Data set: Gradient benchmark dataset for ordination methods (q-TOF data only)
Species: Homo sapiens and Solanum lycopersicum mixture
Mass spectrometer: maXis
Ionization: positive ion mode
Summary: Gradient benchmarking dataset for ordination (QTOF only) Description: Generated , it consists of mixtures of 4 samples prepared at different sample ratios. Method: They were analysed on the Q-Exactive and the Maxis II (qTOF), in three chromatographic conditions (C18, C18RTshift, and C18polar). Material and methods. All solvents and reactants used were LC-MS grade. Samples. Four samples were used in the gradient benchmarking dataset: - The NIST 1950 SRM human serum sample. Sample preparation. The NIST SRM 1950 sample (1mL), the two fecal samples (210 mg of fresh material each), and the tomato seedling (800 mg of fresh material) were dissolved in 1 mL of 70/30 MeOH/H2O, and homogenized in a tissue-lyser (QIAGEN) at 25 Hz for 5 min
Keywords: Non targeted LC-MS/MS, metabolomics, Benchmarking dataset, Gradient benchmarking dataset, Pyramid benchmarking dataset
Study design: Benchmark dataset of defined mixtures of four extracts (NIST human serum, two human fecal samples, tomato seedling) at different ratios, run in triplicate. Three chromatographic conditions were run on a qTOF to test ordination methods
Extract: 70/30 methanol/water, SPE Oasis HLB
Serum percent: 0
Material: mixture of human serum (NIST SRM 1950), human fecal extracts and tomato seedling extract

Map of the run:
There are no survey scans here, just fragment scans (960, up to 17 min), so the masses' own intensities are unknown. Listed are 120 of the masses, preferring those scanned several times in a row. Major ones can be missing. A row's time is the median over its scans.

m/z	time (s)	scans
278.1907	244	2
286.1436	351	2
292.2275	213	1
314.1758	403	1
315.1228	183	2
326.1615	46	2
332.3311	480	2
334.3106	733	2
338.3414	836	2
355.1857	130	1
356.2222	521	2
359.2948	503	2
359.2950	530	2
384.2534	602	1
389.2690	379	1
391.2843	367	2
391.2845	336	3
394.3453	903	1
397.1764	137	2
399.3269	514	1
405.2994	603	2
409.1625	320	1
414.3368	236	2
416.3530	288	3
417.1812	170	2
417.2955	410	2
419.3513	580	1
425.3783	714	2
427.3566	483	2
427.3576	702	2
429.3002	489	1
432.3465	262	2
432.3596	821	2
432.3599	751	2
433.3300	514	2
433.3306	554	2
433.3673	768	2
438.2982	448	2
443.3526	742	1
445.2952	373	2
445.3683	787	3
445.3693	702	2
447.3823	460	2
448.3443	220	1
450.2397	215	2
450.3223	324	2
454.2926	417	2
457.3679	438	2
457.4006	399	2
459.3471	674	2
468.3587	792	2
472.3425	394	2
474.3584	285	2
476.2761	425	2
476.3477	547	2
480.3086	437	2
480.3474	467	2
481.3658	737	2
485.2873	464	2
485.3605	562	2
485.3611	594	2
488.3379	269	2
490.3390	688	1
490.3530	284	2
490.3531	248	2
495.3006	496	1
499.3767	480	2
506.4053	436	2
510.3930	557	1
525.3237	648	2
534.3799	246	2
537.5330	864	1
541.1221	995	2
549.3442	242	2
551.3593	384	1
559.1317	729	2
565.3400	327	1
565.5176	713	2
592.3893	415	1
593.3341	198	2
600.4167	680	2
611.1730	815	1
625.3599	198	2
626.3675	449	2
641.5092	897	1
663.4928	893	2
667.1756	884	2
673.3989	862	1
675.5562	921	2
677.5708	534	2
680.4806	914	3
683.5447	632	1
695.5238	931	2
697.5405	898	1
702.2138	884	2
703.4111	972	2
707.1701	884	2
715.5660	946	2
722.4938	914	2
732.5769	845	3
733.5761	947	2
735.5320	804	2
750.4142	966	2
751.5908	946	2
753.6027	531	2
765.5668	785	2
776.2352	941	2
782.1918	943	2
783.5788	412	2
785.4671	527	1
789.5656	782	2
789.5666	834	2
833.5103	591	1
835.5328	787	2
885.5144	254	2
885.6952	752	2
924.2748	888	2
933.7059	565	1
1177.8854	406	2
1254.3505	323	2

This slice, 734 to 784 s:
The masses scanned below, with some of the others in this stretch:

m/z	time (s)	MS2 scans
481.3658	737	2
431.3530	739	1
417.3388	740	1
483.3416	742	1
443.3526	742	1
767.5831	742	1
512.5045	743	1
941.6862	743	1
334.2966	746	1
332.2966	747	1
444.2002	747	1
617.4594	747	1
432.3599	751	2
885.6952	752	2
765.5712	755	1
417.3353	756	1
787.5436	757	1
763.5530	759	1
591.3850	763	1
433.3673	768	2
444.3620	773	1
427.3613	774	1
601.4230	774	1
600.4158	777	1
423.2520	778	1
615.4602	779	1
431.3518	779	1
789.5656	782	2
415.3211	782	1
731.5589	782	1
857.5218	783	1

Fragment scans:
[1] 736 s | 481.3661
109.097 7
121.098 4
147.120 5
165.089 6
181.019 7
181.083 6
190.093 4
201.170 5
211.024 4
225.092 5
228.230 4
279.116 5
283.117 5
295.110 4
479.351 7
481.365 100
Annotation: Best ion formula, uncertain: C30H50NaO3+. This ion alone may not settle the call.

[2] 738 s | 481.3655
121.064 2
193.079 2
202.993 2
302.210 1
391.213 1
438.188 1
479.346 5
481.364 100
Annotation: Best ion formula, uncertain: C30H50NaO3+. This ion alone may not settle the call.

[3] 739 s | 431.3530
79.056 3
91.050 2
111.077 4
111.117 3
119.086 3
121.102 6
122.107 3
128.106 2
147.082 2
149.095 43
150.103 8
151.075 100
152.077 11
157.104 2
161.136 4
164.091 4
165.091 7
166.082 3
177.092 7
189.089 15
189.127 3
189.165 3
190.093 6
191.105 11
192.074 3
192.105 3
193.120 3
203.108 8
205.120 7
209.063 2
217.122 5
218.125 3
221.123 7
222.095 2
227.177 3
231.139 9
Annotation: Best ion formula, uncertain: C28H47O3+. This scan alone may not settle the call. Confidence 0.77.
Structure candidates for C28H46O3 [M+H]+, most likely first: Cc1c(O)cc2c(c1C)OC(C)(C(=O)CCC(C)CCCC(C)CCCC(C)C)CC2 (in silico) (0.05); Cc1c(O)cc2c(c1C)OC(C)(CCCC(C)CCCC(C)CCCC(C)C)CC2=O (0.04); Cc1cc(O)c(C=O)c2c1OC(C)(CCCC(C)CCCC(C)CCCC(C)C)CC2 (0.03); not listed (0.88)
Peaks: 121.102: C9H13+; 149.095: C10H13O+; 151.075: C9H11O2+; 165.091: C10H13O2+; 217.122: C14H17O2+

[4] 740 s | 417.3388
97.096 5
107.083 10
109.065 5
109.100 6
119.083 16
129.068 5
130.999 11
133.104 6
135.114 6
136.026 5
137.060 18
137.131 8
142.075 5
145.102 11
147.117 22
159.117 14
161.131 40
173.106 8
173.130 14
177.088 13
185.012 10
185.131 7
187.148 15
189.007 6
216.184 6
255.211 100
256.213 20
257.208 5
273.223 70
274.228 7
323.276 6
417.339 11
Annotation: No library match. No formula scored well. Small ions: 147.117 C11H15+, 109.100 C8H13+, 109.065 C7H9O+.

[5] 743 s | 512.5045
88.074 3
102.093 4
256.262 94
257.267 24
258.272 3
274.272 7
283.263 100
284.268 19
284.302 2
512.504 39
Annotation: Composition C32H66NO3+; not identified further. This scan alone may not settle the call. Confidence 0.91.
Peaks: 256.262: C16H34NO+; 283.263: C18H35O2+; 512.504: precursor

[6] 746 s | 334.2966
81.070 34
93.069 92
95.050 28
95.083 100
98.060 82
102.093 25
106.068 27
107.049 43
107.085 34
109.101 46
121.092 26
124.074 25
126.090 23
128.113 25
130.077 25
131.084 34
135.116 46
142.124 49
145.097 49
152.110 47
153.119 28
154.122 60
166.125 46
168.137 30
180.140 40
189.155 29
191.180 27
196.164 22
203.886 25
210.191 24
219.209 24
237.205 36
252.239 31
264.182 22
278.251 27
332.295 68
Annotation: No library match. No formula scored well. Small ions: 109.101 C8H13+, 107.085 C8H11+, 98.060 C5H8NO+, 93.069 C7H9+, 81.070 C6H9+.

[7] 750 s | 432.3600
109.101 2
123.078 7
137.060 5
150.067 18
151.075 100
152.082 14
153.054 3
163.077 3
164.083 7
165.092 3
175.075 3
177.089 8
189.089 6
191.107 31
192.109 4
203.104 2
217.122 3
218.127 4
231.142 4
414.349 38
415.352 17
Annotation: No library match. Tentative formulas, best first: C24H51NO3P+ 0.31. Mass differences fit H2O to 414.349.

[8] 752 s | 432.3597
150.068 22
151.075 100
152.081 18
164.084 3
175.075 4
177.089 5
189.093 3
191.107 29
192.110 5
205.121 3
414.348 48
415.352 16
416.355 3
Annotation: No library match. Tentative formulas, best first: C26H46N3O2+ 0.68. The first would be C26H45N3O2 as [M+H]+. If C26H46N3O2+: fragment formulas: 414.348 C26H44N3O+, 191.107 C12H15O2+, 151.075 C9H11O2+. Mass differences fit H2O to 414.348.

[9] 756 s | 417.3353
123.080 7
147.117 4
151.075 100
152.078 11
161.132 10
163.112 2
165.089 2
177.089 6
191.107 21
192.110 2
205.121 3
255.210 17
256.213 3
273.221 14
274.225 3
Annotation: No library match. Tentative formulas, best first: C27H45O3+ 0.61. If C27H45O3+: assigned ions: 273.221 C19H29O+, 255.210 C19H27+, 191.107 C12H15O2+, 161.132 C12H17+, 151.075 C9H11O2+, 123.080 C8H11O+.

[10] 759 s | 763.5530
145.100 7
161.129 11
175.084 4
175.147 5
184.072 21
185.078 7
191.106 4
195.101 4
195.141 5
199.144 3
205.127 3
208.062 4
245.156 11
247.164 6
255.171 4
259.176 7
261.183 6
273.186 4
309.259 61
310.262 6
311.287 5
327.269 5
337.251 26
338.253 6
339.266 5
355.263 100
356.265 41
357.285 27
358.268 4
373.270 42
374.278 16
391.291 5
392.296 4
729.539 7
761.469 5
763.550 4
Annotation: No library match. No formula scored well. Small ions: 161.129 C7H17N2O2+, 145.100 C11H13+.

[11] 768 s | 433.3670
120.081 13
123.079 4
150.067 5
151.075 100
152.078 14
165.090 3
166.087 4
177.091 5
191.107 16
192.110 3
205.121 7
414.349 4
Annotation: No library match. Tentative formulas, best first: C28H49O3+ 0.56. The first would be C28H48O3 as [M+H]+. If C28H49O3+: fragment formulas: 205.121 C13H17O2+, 191.107 C12H15O2+, 177.091 C11H13O2+, 151.075 C9H11O2+.

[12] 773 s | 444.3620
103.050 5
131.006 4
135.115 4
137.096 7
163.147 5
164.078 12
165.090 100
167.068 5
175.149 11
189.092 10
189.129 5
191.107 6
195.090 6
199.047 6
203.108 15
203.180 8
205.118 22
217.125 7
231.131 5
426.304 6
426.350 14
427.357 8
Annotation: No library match. No formula scored well. Mass differences fit H2O to 426.350. Small ions: 137.096 C9H13O+, 103.050 C3H7N2O2+.

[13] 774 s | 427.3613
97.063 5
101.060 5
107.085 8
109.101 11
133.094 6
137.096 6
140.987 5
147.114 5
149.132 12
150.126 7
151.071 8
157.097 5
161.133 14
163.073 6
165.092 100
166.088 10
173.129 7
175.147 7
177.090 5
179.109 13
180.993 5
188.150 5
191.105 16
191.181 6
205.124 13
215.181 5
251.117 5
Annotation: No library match. No formula scored well. Small ions: 161.133 C12H17+, 149.132 C11H17+, 137.096 C9H13O+, 109.101 C8H13+, 107.085 C8H11+.

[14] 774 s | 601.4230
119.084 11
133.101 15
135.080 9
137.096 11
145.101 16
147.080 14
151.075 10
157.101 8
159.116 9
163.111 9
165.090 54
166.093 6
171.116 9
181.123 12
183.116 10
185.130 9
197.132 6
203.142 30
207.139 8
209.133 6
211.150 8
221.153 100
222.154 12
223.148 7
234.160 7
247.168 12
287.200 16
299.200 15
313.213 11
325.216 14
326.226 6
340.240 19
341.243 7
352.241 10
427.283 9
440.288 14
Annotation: Best ion formula, uncertain: C40H57O4+. Confidence 0.79.
Peaks: 119.084: C9H11+; 133.101: C10H13+; 135.080: C9H11O+; 137.096: C9H13O+; 145.101: C11H13+; 147.080: C10H11O+; 151.075: C9H11O2+; 157.101: C12H13+; 159.116: C12H15+; 163.111: C11H15O+; 165.090: C10H13O2+; 171.116: C13H15+; 183.116: C14H15+; 197.132: C15H17+; 203.142: C14H19O+; 221.153: C14H21O2+; 223.148: C17H19+; 247.168: C16H23O2+; 287.200: C19H27O2+; 299.200: C20H27O2+; 325.216: C22H29O2+; 340.240: C23H32O2+•; 427.283: C27H39O4+ loss of C13H18

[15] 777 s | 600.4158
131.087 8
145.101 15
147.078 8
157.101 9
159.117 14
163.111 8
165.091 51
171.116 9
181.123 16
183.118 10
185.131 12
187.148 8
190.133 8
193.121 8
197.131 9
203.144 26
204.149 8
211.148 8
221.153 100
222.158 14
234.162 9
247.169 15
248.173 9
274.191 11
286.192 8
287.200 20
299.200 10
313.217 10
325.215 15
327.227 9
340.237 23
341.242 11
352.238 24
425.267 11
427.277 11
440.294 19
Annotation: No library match. No formula scored well. Small ions: 165.091 C10H13O2+, 163.111 C11H15O+, 157.101 C12H13+, 145.101 C11H13+.

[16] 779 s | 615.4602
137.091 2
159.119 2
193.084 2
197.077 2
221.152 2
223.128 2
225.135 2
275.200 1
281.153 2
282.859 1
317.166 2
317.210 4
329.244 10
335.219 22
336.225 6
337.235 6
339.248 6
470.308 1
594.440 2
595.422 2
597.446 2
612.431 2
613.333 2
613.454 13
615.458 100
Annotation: Best ion formula, uncertain: C36H64NaO6+. Confidence 0.83.
Peaks: 193.084: C9H14NaO3+; 197.077: C8H14NaO4+; 221.152: C14H21O2+; 275.200: C18H27O2+; 281.153: C19H21O2+; 317.210: C20H29O3+; 329.244: C20H34NaO2+; 335.219: C18H32NaO4+; 337.235: C18H34NaO4+; 339.248: C18H36NaO4+; 597.446: C36H62NaO5+ loss of H2O

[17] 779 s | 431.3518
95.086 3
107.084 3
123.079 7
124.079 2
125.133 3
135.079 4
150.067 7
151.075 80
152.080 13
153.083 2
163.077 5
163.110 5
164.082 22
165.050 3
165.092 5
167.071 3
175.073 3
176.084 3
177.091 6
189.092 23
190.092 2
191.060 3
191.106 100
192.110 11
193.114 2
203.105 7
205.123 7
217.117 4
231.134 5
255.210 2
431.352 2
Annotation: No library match. Tentative formulas, best first: C28H47O3+ 0.51. If C28H47O3+: assigned ions: 203.105 C13H15O2+, 191.106 C12H15O2+, 177.091 C11H13O2+, 151.075 C9H11O2+.

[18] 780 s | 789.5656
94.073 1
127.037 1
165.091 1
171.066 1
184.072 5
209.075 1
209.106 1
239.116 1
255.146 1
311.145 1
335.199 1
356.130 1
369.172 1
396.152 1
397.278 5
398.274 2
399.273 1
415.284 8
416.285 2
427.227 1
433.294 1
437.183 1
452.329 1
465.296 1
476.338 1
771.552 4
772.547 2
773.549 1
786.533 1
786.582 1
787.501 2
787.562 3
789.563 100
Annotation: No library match. No formula scored well. Mass differences fit H2O to 771.552. Small ions: 171.066 C9H7N4+.

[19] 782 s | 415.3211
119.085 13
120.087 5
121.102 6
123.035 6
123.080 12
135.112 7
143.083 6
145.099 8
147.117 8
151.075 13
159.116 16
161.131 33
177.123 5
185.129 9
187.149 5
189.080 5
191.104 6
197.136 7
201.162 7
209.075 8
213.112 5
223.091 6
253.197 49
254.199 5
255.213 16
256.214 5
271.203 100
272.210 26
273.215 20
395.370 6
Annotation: Ion C27H43O3+, likely [M+H]+ of C27H42O3; structure open. Some main peaks are unassigned, so the spectrum may be mixed.

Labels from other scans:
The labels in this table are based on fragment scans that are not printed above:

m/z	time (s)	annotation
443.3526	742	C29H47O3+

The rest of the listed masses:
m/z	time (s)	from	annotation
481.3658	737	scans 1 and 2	tentatively C30H50NaO3+
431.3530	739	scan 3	tentatively C28H47O3+
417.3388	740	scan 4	unlabelled
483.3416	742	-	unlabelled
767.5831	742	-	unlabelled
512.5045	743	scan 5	probably C32H66NO3+
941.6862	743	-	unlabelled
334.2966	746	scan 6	unlabelled
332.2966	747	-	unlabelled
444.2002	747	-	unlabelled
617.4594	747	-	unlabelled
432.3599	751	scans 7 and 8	unlabelled
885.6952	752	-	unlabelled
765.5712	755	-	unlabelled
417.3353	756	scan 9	unlabelled
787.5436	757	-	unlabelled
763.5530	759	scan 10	unlabelled
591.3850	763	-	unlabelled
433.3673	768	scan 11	unlabelled
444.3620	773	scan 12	unlabelled
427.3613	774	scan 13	unlabelled
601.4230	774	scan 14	tentatively C40H57O4+
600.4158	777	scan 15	unlabelled
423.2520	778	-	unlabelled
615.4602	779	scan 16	tentatively C36H64NaO6+
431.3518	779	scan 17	unlabelled
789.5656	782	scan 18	unlabelled
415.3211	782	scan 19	probably C27H42O3 [M+H]+ (the spectrum may be mixed)
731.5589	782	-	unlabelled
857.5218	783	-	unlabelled